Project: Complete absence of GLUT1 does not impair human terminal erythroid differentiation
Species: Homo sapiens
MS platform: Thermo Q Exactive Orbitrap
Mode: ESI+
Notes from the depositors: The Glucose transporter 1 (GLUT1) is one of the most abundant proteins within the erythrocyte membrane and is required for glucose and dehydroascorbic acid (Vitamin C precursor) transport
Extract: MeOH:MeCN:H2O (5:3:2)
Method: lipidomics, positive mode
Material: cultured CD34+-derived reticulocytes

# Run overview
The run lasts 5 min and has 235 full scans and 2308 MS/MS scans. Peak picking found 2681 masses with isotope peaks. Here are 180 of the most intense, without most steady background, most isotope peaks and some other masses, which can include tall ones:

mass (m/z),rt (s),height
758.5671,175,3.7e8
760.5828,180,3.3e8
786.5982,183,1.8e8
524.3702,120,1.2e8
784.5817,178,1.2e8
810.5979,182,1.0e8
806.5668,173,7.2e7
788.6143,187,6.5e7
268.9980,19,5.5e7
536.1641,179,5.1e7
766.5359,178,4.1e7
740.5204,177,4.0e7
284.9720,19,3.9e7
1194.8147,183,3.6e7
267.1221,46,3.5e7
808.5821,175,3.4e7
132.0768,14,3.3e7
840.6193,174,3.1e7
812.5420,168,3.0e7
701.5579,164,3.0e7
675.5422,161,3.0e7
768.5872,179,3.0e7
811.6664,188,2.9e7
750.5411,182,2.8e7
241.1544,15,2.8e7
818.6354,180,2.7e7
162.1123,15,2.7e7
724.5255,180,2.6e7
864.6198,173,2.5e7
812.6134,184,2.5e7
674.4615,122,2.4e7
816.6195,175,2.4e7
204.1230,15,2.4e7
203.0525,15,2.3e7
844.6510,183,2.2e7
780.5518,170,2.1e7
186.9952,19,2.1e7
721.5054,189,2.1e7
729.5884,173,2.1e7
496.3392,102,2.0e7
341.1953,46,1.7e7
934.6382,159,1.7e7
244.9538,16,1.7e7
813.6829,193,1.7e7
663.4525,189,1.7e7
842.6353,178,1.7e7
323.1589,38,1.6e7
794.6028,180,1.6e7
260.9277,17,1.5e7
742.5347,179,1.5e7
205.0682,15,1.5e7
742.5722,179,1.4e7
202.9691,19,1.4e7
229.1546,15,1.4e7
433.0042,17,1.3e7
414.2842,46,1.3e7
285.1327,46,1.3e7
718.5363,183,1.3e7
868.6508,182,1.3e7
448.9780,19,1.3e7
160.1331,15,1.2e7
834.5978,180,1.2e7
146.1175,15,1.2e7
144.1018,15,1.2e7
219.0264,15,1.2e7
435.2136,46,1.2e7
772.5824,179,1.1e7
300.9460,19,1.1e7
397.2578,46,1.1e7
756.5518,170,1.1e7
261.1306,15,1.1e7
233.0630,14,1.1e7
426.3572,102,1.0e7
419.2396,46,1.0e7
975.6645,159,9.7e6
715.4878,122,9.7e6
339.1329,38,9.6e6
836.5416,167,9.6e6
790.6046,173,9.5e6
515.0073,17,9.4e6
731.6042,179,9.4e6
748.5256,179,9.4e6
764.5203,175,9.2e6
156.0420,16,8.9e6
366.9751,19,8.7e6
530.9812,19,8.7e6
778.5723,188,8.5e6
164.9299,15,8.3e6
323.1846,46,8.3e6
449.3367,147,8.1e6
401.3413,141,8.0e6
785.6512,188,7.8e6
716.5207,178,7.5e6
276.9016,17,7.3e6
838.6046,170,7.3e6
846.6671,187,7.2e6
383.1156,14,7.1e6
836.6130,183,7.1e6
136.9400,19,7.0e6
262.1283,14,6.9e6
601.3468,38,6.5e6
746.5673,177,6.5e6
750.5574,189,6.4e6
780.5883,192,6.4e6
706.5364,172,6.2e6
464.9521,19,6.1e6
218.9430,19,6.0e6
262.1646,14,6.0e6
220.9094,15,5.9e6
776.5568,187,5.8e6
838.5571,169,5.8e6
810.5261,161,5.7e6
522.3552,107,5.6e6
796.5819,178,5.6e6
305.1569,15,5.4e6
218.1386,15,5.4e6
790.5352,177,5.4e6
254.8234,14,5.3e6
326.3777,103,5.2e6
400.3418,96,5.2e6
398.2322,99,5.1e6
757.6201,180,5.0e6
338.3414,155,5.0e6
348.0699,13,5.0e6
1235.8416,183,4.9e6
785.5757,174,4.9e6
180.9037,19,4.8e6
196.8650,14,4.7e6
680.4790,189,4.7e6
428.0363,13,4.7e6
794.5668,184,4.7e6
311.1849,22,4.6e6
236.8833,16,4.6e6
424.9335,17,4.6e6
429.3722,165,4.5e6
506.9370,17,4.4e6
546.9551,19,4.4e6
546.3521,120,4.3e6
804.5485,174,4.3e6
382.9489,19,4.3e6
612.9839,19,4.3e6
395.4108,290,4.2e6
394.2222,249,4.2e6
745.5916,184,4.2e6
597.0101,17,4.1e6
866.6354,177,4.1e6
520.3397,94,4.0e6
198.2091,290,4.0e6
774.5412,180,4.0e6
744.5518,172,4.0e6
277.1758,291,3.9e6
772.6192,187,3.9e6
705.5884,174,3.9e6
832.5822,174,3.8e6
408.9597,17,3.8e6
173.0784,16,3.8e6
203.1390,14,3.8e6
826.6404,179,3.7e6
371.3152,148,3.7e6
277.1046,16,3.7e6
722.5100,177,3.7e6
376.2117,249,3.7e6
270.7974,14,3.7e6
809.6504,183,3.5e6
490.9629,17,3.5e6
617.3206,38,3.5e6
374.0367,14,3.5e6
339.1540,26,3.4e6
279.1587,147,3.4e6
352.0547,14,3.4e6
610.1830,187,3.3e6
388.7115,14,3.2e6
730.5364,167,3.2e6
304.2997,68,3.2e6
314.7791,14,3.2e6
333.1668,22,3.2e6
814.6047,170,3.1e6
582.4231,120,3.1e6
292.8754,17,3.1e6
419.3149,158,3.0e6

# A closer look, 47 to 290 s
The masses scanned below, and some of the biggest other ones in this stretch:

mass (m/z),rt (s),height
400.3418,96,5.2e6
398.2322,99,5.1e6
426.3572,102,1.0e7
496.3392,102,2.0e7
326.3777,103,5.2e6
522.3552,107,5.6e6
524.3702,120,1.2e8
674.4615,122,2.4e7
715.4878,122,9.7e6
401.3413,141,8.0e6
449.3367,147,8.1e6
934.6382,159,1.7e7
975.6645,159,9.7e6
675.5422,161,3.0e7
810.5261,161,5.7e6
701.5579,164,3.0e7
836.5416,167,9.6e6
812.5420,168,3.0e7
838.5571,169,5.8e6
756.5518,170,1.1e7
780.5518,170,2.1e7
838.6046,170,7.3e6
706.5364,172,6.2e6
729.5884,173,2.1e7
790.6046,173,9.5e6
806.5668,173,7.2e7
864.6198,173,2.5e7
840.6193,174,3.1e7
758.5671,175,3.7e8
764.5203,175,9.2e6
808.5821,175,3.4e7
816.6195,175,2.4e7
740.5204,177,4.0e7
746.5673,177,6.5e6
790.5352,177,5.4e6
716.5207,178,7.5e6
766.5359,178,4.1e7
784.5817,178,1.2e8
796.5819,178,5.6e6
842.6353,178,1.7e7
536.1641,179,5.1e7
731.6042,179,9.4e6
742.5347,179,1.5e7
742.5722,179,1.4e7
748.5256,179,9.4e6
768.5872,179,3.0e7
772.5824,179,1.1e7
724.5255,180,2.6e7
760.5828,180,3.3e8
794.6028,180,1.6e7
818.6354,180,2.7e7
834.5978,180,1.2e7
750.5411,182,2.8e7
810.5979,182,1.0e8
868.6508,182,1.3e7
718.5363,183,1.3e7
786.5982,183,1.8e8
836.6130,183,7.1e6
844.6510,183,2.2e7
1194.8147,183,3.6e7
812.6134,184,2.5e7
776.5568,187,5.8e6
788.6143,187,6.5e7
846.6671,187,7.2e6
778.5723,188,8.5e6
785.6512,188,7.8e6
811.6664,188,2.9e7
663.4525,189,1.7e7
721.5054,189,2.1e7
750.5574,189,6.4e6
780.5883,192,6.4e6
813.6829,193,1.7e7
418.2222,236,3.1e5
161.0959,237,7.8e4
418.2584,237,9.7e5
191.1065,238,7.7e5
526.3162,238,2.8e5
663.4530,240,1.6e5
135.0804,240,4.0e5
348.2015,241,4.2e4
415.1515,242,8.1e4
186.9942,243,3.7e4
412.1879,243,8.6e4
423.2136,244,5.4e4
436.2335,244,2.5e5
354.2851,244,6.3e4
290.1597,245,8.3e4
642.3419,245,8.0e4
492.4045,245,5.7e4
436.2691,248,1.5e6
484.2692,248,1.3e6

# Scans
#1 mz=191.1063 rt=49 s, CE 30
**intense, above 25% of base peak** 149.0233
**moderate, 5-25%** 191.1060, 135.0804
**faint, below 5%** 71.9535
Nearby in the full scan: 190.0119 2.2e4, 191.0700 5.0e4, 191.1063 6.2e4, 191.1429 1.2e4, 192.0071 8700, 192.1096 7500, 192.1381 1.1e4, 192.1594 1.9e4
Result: Ion formula C12H15O2+; adduct and structure open. Another ion of the same compound would help confirm this. Much of the strong signal is not assigned to this ion. The spectrum may be mixed.

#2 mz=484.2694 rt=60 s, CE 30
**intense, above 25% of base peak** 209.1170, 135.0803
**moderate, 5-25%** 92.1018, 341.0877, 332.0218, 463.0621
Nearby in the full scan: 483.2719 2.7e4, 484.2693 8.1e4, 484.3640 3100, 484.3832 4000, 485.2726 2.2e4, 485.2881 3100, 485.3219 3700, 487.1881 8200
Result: Ion formula probably C28H38NO6+. Another ion of the same compound would help confirm this. Confidence 0.81.
Peak assignments:
- m/z 135.0803 C9H11O+
- m/z 209.1170 C12H17O3+

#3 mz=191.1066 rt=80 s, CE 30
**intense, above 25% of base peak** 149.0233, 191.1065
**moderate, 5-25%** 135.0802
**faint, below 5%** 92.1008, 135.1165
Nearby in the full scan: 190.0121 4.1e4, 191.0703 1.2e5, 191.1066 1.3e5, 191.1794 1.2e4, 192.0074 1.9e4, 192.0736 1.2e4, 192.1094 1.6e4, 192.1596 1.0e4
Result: Ion formula C12H15O2+; adduct and structure open. Another ion of the same compound would help confirm this. Much of the strong signal is not assigned to this ion. The spectrum may be mixed.

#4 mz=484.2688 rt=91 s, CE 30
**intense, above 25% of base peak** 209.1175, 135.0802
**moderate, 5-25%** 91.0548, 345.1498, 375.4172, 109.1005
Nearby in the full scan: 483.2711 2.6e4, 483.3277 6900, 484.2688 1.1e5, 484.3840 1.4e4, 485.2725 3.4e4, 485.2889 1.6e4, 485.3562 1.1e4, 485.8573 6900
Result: Likely formula C28H34O6 ([M+NH4]+, ion C28H38NO6+). Confidence 0.97.
Chance of each structure for C28H34O6 [M+NH4]+:
- CC(C)(c1ccc(OCC(O)CO)cc1)c1ccc(OCC(O)COCc2ccccc2)cc1 (in silico) 0.22
- other 0.78
Peak assignments:
- m/z 91.0548 C7H7+
- m/z 109.1005 C8H13+
- m/z 135.0802 C9H11O+
- m/z 209.1175 C12H17O3+

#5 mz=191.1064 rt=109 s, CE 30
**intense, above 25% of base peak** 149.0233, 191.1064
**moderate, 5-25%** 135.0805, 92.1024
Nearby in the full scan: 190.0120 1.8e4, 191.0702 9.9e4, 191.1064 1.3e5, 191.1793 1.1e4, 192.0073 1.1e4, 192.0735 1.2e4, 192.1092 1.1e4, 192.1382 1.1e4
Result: Ion formula C12H15O2+; adduct and structure open. Another ion of the same compound would help confirm this. Much of the strong signal is not assigned to this ion. The spectrum may be mixed.

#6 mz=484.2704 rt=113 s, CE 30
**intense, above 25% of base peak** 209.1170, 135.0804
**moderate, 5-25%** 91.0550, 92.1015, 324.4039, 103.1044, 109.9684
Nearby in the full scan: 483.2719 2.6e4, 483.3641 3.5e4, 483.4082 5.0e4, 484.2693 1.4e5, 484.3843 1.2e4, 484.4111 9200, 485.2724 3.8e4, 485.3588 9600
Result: Likely formula C28H34O6 ([M+NH4]+, ion C28H38NO6+). Confidence 0.97. Likely class: Benzene and substituted derivatives.
Chance of each structure for C28H34O6 [M+NH4]+:
- CC(C)(c1ccc(OCC(O)CO)cc1)c1ccc(OCC(O)COCc2ccccc2)cc1 (in silico) 0.22
- other 0.78
Peak assignments:
- m/z 91.0550 C7H7+
- m/z 135.0804 C9H11O+
- m/z 209.1170 C12H17O3+

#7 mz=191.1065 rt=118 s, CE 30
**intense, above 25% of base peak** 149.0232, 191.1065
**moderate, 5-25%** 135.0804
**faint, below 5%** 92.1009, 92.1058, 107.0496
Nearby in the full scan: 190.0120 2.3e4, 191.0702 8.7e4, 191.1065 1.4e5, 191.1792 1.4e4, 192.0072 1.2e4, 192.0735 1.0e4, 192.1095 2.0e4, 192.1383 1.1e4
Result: Ion formula C12H15O2+; adduct and structure open. Another ion of the same compound would help confirm this. Much of the strong signal is not assigned to this ion.

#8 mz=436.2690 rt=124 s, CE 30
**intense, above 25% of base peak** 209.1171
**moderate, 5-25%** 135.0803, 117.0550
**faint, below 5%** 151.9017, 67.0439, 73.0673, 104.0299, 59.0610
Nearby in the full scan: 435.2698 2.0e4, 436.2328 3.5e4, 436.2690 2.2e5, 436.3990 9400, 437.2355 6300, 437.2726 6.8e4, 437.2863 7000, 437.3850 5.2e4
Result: Likely CC(C)OCC(O)COc1ccc(C(C)(C)c2ccc(OCC(O)CO)cc2)cc1 (C24H34O6, [M+NH4]+). Confidence 0.78.
Chance of each structure for C24H34O6 [M+NH4]+:
- CC(C)OCC(O)COc1ccc(C(C)(C)c2ccc(OCC(O)CO)cc2)cc1 0.78
- other 0.22
Peak assignments:
- m/z 117.0550 C5H9O3+
- m/z 135.0803 C9H11O+
- m/z 209.1171 C12H17O3+

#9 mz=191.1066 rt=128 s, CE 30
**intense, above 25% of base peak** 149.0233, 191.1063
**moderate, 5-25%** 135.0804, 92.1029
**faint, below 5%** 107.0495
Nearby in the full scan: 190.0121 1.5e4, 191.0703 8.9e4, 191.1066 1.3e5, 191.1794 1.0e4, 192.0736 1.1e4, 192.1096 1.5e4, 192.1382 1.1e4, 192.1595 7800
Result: Ion formula C12H15O2+; adduct and structure open. Another ion of the same compound would help confirm this. Much of the strong signal is not assigned to this ion.

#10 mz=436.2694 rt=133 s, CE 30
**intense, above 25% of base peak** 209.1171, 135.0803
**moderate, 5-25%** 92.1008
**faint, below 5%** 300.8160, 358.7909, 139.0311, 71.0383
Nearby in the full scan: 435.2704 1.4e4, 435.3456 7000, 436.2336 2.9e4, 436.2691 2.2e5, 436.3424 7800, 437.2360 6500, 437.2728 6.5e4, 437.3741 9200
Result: Likely CC(C)OCC(O)COc1ccc(C(C)(C)c2ccc(OCC(O)CO)cc2)cc1 (C24H34O6, [M+NH4]+). Confidence 0.77.
Chance of each structure for C24H34O6 [M+NH4]+:
- CC(C)OCC(O)COc1ccc(C(C)(C)c2ccc(OCC(O)CO)cc2)cc1 0.77
- other 0.23
Peak assignments:
- m/z 135.0803 C9H11O+
- m/z 209.1171 C12H17O3+

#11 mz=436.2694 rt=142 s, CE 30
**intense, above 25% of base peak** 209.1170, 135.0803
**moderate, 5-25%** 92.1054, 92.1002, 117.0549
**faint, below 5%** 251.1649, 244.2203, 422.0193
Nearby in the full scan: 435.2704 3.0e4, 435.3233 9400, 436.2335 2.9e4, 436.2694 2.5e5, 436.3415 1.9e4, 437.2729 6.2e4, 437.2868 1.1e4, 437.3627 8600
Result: Likely CC(C)OCC(O)COc1ccc(C(C)(C)c2ccc(OCC(O)CO)cc2)cc1 (C24H34O6, [M+NH4]+). Confidence 0.78. Likely class: Benzene and substituted derivatives.
Chance of each structure for C24H34O6 [M+NH4]+:
- CC(C)OCC(O)COc1ccc(C(C)(C)c2ccc(OCC(O)CO)cc2)cc1 0.78
- other 0.22
Peak assignments:
- m/z 117.0549 C5H9O3+
- m/z 135.0803 C9H11O+
- m/z 209.1170 C12H17O3+
- m/z 251.1649 C15H23O3+

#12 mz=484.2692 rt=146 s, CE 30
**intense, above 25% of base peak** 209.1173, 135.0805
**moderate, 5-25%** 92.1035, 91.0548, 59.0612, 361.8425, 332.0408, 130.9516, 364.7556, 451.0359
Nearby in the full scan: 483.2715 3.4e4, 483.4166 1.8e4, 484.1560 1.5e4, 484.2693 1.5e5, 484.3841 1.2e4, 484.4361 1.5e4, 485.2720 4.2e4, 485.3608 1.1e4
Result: Likely formula C28H34O6 ([M+NH4]+, ion C28H38NO6+). Confidence 0.94.
Chance of each structure for C28H34O6 [M+NH4]+:
- CC(C)(c1ccc(OCC(O)CO)cc1)c1ccc(OCC(O)COCc2ccccc2)cc1 (in silico) 0.22
- other 0.78
Peak assignments:
- m/z 91.0548 C7H7+
- m/z 135.0805 C9H11O+
- m/z 209.1173 C12H17O3+

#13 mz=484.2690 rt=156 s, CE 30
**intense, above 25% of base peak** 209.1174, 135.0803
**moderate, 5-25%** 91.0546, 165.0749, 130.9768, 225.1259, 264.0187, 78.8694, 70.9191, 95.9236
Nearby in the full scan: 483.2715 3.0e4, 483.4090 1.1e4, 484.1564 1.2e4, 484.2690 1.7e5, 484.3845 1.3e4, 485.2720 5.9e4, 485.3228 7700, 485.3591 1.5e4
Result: Likely formula C28H34O6 ([M+NH4]+, ion C28H38NO6+). Confidence 0.97. Likely class: Benzene and substituted derivatives.
Chance of each structure for C28H34O6 [M+NH4]+:
- CC(C)(c1ccc(OCC(O)CO)cc1)c1ccc(OCC(O)COCc2ccccc2)cc1 (in silico) 0.22
- other 0.78
Peak assignments:
- m/z 91.0546 C7H7+
- m/z 135.0803 C9H11O+
- m/z 209.1174 C12H17O3+

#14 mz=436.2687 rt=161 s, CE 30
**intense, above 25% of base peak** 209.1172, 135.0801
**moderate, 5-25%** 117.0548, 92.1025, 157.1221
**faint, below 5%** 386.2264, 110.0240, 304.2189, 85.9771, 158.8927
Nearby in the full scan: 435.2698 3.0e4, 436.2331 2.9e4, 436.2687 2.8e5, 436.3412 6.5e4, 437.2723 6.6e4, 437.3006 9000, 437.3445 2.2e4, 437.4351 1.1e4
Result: Likely CC(C)OCC(O)COc1ccc(C(C)(C)c2ccc(OCC(O)CO)cc2)cc1 (C24H34O6, [M+NH4]+). Confidence 0.76.
Chance of each structure for C24H34O6 [M+NH4]+:
- CC(C)OCC(O)COc1ccc(C(C)(C)c2ccc(OCC(O)CO)cc2)cc1 0.76
- other 0.24
Peak assignments:
- m/z 117.0548 C5H9O3+
- m/z 135.0801 C9H11O+
- m/z 157.1221 C9H17O2+
- m/z 209.1172 C12H17O3+

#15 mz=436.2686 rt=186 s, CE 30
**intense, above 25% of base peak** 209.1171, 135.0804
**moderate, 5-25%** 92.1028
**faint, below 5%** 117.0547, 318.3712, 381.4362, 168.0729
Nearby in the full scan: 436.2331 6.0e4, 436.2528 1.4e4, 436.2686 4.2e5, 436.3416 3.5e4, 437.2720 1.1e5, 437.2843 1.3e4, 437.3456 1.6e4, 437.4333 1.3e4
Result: Likely CC(C)OCC(O)COc1ccc(C(C)(C)c2ccc(OCC(O)CO)cc2)cc1 (C24H34O6, [M+NH4]+). Confidence 0.78.
Chance of each structure for C24H34O6 [M+NH4]+:
- CC(C)OCC(O)COc1ccc(C(C)(C)c2ccc(OCC(O)CO)cc2)cc1 0.78
- other 0.22
Peak assignments:
- m/z 117.0547 C5H9O3+
- m/z 135.0804 C9H11O+
- m/z 209.1171 C12H17O3+

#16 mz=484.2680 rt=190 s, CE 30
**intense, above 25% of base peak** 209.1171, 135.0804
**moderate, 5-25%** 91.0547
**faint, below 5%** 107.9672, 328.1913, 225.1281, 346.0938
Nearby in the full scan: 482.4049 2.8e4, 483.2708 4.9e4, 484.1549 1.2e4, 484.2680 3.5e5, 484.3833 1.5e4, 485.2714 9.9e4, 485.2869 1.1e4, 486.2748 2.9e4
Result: Likely formula C28H34O6 ([M+NH4]+, ion C28H38NO6+). Confidence 0.99.
Chance of each structure for C28H34O6 [M+NH4]+:
- CC(C)(c1ccc(OCC(O)CO)cc1)c1ccc(OCC(O)COCc2ccccc2)cc1 (in silico) 0.22
- other 0.78
Peak assignments:
- m/z 91.0547 C7H7+
- m/z 135.0804 C9H11O+
- m/z 209.1171 C12H17O3+

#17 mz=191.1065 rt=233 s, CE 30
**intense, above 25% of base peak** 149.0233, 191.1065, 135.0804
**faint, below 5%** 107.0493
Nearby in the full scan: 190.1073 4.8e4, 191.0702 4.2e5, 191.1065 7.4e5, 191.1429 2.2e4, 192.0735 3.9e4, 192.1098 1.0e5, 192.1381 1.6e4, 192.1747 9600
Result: Ion formula C12H15O2+; adduct and structure open. Another ion of the same compound would help confirm this. Much of the strong signal is not assigned to this ion.

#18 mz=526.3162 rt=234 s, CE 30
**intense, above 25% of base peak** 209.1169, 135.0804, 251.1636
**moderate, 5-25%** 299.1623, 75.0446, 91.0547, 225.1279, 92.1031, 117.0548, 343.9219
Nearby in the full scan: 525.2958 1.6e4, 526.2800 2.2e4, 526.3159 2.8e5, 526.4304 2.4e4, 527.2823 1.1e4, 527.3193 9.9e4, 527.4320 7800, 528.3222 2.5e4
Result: Likely formula C31H40O6 ([M+NH4]+, ion C31H44NO6+). Confidence 0.92.
Chance of each structure for C31H40O6 [M+NH4]+:
- CC(C)OCC(O)COc1ccc(C(C)(C)c2ccc(OCC(O)COCc3ccccc3)cc2)cc1 (in silico) 0.21
- other 0.79
Peak assignments:
- m/z 75.0446 C3H7O2+
- m/z 91.0547 C7H7+
- m/z 117.0548 C5H9O3+
- m/z 135.0804 C9H11O+
- m/z 209.1169 C12H17O3+
- m/z 225.1279 C16H17O+

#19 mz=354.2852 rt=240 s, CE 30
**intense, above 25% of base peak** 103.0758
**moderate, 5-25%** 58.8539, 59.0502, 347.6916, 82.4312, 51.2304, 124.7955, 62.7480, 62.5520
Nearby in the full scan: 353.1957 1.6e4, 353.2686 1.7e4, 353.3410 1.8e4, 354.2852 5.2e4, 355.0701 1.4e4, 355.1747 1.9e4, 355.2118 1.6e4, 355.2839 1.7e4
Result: Ion formula probably C17H40NO6+. This scan alone may not settle the call. Confidence 0.79.
Peak assignments:
- m/z 59.0502 C3H7O+
- m/z 103.0758 C5H11O2+

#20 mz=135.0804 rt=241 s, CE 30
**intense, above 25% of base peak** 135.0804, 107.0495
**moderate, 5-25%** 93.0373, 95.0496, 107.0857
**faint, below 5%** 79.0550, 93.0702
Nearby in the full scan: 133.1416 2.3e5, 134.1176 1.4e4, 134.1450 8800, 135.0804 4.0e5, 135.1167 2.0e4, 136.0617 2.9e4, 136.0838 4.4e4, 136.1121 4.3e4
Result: Ion formula C9H11O+; adduct and structure open. Confidence 1.00.
Peak assignments:
- m/z 95.0496 C6H7O+ (C3H4 lost)
- m/z 107.0495 C7H7O+ (C2H4 lost)
- m/z 107.0857 C8H11+ (CO lost)
- m/z 135.0804 precursor

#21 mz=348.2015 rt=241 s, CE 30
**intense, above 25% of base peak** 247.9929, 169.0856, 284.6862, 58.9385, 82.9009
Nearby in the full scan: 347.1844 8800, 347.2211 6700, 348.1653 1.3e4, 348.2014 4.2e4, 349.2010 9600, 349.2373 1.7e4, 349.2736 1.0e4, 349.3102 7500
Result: Ion formula probably C16H30NO7+. Much of the strong signal is not assigned to this ion.

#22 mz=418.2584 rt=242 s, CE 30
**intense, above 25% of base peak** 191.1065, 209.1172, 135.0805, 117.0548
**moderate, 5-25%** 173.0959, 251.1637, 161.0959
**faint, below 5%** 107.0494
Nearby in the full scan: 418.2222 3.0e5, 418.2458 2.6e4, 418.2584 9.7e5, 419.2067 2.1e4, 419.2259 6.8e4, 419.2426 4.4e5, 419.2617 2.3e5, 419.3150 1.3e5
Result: Likely formula C24H32O5 ([M+NH4]+, ion C24H36NO5+). Confidence 0.99.
Chance of each structure for C24H32O5 [M+NH4]+:
- CCCOCC(O)COc1ccc(C(C)(C)c2ccc(OCC3CO3)cc2)cc1 0.27
- CC(C)OCC(O)COc1ccc(C(C)(C)c2ccc(OCC3CO3)cc2)cc1 (in silico) 0.16
- other 0.57
Peak assignments:
- m/z 117.0548 C5H9O3+
- m/z 135.0805 C9H11O+
- m/z 161.0959 C11H13O+
- m/z 173.0959 C12H13O+
- m/z 191.1065 C12H15O2+
- m/z 209.1172 C12H17O3+

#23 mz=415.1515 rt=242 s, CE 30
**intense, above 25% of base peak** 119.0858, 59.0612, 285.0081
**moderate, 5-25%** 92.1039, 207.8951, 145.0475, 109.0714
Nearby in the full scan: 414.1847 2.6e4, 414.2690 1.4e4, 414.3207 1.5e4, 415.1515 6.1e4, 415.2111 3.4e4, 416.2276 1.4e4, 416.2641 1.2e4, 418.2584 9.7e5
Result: Ion formula C21H28KO6+; adduct and structure open. Another ion of the same compound would help confirm this. Much of the strong signal is not assigned to this ion. The spectrum may be mixed.

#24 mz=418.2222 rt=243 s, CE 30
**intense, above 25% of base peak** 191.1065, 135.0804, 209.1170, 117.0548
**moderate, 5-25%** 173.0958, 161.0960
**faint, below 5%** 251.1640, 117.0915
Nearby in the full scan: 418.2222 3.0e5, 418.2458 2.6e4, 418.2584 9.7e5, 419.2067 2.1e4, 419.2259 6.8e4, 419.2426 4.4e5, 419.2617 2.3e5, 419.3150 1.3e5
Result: Likely formula C23H28O6 ([M+NH4]+, ion C23H32NO6+). Confidence 0.99. Likely class: Benzene and substituted derivatives.
Chance of each structure for C23H28O6 [M+NH4]+:
- CC(=O)OCC(O)COc1ccc(C(C)(C)c2ccc(OCC3CO3)cc2)cc1 0.48
- CC(=O)OC(CO)COc1ccc(C(C)(C)c2ccc(OCC3CO3)cc2)cc1 (in silico) 0.05
- other 0.47
Peak assignments:
- m/z 117.0548 C5H9O3+
- m/z 135.0804 C9H11O+
- m/z 161.0960 C11H13O+
- m/z 173.0958 C12H13O+
- m/z 191.1065 C12H15O2+
- m/z 209.1170 C12H17O3+
- m/z 251.1640 C15H23O3+

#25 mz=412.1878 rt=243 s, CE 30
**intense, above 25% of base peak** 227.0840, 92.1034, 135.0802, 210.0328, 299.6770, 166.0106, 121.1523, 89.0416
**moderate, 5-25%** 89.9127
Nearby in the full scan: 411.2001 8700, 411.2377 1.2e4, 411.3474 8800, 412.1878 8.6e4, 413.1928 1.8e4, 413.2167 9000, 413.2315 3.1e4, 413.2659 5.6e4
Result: Ion formula probably C21H31ClNO5+.

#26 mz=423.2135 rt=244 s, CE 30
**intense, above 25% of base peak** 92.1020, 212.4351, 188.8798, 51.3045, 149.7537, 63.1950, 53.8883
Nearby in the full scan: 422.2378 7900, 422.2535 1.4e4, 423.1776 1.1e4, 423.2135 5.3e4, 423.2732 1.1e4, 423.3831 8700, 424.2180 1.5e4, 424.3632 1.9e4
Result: Ion formula C24H32NaO5+; adduct and structure open. Another ion of the same compound would help confirm this. Much of the strong signal is not assigned to this ion.

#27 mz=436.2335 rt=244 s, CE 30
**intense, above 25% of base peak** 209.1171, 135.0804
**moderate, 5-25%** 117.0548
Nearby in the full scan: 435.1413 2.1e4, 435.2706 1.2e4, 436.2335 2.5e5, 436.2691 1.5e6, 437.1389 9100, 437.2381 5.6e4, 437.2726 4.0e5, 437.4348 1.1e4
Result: Likely formula C23H30O7 ([M+NH4]+, ion C23H34NO7+). Confidence 0.97.
Chance of each structure for C23H30O7 [M+NH4]+:
- CC(=O)OCC(O)COc1ccc(C(C)(C)c2ccc(OCC(O)CO)cc2)cc1 (in silico) 0.20
- CC(=O)OC(CO)COc1ccc(C(C)(C)c2ccc(OCC(O)CO)cc2)cc1 (in silico) 0.04
- other 0.76
Peak assignments:
- m/z 117.0548 C5H9O3+
- m/z 135.0804 C9H11O+
- m/z 209.1171 C12H17O3+

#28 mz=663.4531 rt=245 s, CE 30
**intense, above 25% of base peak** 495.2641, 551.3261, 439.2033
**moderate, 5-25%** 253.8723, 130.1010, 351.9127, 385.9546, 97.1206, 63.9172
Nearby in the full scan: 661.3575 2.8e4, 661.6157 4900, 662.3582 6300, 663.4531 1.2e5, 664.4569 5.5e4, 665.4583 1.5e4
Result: Ion formula C42H64O4P+; adduct and structure open. This scan alone may not settle the call.

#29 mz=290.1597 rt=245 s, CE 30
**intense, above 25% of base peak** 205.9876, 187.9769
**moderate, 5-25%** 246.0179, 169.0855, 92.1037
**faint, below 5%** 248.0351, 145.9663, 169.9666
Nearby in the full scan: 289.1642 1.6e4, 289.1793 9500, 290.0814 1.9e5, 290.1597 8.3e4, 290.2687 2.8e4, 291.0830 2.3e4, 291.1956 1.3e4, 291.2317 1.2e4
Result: Ion formula probably C13H24NO6+. This spectrum alone may not be enough to confirm it. Much of the strong signal is not assigned to this ion. The spectrum may be mixed.

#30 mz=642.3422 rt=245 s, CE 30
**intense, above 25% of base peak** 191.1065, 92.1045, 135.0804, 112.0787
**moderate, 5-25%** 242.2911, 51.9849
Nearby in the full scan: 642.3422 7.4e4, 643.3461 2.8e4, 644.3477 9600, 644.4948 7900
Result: Likely formula C39H44O7 ([M+NH4]+, ion C39H48NO7+). Confidence 0.84.
Peak assignments:
- m/z 135.0804 C9H11O+
- m/z 191.1065 C12H15O2+

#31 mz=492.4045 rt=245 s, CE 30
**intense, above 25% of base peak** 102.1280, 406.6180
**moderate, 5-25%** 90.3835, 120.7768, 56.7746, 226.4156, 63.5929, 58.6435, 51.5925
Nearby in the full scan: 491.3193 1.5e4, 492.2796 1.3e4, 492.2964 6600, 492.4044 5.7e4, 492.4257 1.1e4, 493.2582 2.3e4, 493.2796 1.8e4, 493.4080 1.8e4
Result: Ion formula probably C30H54NO4+. This scan alone may not settle the call. Much of the strong signal is not assigned to this ion.

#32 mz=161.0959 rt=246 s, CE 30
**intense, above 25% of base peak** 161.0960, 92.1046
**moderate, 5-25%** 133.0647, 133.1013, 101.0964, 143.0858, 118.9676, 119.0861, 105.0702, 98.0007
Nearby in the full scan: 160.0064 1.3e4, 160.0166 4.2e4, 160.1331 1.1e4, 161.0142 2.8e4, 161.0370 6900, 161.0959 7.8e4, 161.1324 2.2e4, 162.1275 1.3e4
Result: Ion formula C11H13O+; adduct and structure open. The spectrum may be mixed.

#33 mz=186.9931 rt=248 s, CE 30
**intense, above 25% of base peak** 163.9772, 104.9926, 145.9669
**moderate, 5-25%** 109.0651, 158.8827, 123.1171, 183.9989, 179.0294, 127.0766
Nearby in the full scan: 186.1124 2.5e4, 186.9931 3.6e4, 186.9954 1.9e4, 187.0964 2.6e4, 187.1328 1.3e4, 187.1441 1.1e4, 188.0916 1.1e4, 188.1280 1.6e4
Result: Likely inorganic or metal-containing ion. This scan alone may not settle the call. Confidence 0.78. The spectrum may be mixed.

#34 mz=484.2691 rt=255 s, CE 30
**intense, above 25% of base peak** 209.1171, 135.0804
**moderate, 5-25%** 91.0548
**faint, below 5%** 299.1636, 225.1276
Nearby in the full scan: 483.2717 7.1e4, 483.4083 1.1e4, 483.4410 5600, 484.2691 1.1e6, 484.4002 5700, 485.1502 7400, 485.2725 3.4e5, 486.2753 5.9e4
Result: Likely formula C28H34O6 ([M+NH4]+, ion C28H38NO6+). Confidence 0.99. Likely class: Benzene and substituted derivatives.
Chance of each structure for C28H34O6 [M+NH4]+:
- CC(C)(c1ccc(OCC(O)CO)cc1)c1ccc(OCC(O)COCc2ccccc2)cc1 (in silico) 0.22
- other 0.78
Peak assignments:
- m/z 91.0548 C7H7+
- m/z 135.0804 C9H11O+
- m/z 209.1171 C12H17O3+

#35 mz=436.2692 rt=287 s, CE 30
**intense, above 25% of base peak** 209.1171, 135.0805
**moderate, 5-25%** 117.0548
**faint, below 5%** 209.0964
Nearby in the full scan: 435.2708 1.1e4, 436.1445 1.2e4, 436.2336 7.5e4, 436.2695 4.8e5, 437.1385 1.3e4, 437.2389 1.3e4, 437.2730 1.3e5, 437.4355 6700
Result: Likely CC(C)OCC(O)COc1ccc(C(C)(C)c2ccc(OCC(O)CO)cc2)cc1 (C24H34O6, [M+NH4]+). Confidence 0.78.
Chance of each structure for C24H34O6 [M+NH4]+:
- CC(C)OCC(O)COc1ccc(C(C)(C)c2ccc(OCC(O)CO)cc2)cc1 0.78
- other 0.22
Peak assignments:
- m/z 117.0548 C5H9O3+
- m/z 135.0805 C9H11O+
- m/z 209.1171 C12H17O3+

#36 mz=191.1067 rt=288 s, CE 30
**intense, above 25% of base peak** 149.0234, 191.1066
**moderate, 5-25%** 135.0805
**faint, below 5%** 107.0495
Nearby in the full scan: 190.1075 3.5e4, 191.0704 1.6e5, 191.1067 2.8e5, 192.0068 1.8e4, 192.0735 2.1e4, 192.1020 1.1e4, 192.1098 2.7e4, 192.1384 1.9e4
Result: Ion formula C12H15O2+; adduct and structure open. Another ion of the same compound would help confirm this. Much of the strong signal is not assigned to this ion.

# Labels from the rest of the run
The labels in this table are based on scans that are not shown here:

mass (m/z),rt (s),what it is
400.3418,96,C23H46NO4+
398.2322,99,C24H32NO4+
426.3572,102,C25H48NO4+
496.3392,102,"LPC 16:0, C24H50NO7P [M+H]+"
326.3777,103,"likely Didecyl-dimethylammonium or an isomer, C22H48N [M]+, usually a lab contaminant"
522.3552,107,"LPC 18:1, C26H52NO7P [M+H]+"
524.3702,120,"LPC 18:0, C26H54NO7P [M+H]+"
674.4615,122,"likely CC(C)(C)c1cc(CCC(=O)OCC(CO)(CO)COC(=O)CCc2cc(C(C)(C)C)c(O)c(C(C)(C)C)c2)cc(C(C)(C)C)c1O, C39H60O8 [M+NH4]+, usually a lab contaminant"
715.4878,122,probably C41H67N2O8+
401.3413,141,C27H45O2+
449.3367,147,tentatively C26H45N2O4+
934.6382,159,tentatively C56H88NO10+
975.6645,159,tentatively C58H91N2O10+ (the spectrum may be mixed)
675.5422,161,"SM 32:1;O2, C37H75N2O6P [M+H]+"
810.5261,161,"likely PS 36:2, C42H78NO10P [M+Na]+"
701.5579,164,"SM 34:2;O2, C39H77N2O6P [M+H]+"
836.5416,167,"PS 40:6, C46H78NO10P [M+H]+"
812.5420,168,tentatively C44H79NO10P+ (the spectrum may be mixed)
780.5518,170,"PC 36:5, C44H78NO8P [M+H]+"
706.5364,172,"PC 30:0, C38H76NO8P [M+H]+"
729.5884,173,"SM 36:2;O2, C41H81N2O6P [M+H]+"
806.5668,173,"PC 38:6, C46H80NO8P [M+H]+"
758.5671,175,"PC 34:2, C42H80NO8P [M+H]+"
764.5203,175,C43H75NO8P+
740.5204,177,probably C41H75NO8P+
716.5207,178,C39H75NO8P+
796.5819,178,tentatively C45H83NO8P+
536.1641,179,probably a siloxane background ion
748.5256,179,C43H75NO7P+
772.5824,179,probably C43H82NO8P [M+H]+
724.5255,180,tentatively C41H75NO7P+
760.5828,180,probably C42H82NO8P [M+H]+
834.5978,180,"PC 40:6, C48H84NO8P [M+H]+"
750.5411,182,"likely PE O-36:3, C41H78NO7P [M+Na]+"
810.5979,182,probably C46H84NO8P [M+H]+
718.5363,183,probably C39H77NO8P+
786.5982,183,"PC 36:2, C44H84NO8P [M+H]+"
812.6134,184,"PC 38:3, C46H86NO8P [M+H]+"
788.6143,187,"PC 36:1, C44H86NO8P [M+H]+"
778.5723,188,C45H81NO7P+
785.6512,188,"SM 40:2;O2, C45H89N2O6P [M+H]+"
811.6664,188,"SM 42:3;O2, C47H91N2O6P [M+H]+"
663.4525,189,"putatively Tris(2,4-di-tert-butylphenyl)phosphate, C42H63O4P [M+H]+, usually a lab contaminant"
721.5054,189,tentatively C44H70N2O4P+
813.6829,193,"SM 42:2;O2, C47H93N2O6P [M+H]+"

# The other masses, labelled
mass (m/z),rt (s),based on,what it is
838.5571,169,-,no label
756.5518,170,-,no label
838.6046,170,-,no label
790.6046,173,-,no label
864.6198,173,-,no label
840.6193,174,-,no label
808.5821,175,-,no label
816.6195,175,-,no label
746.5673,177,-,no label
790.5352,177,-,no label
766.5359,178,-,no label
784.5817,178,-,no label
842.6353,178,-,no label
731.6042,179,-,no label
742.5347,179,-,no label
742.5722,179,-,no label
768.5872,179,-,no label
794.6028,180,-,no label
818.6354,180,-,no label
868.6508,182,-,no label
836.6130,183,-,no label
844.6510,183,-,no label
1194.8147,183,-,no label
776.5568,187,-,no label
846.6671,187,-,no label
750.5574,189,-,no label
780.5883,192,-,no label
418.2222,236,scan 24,probably C23H28O6 [M+NH4]+
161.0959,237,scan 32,probably C11H13O+ (the spectrum may be mixed)
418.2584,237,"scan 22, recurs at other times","probably C24H32O5 [M+NH4]+ (perhaps background, or a peak's tail)"
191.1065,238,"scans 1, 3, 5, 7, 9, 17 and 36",probably C12H15O2+ (the spectrum may be mixed)
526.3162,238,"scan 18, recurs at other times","probably C31H40O6 [M+NH4]+ (perhaps background, or a peak's tail)"
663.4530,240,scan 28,probably C42H64O4P+
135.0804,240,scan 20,C9H11O+
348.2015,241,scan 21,tentatively C16H30NO7+ (the spectrum may be mixed)
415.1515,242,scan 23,probably C21H28KO6+ (the spectrum may be mixed)
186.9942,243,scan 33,probably an inorganic or metal-containing ion
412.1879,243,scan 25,tentatively C21H31ClNO5+
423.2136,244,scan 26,probably C24H32NaO5+ (the spectrum may be mixed)
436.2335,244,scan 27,probably C23H30O7 [M+NH4]+
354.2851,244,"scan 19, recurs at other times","tentatively C17H40NO6+ (perhaps background, or a peak's tail)"
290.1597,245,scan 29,tentatively C13H24NO6+ (the spectrum may be mixed)
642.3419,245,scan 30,probably C39H44O7 [M+NH4]+
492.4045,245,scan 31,tentatively C30H54NO4+ (the spectrum may be mixed)
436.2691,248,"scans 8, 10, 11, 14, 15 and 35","likely CC(C)OCC(O)COc1ccc(C(C)(C)c2ccc(OCC(O)CO)cc2)cc1, C24H34O6 [M+NH4]+, usually a lab contaminant"
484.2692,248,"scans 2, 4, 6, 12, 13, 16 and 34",probably C28H34O6 [M+NH4]+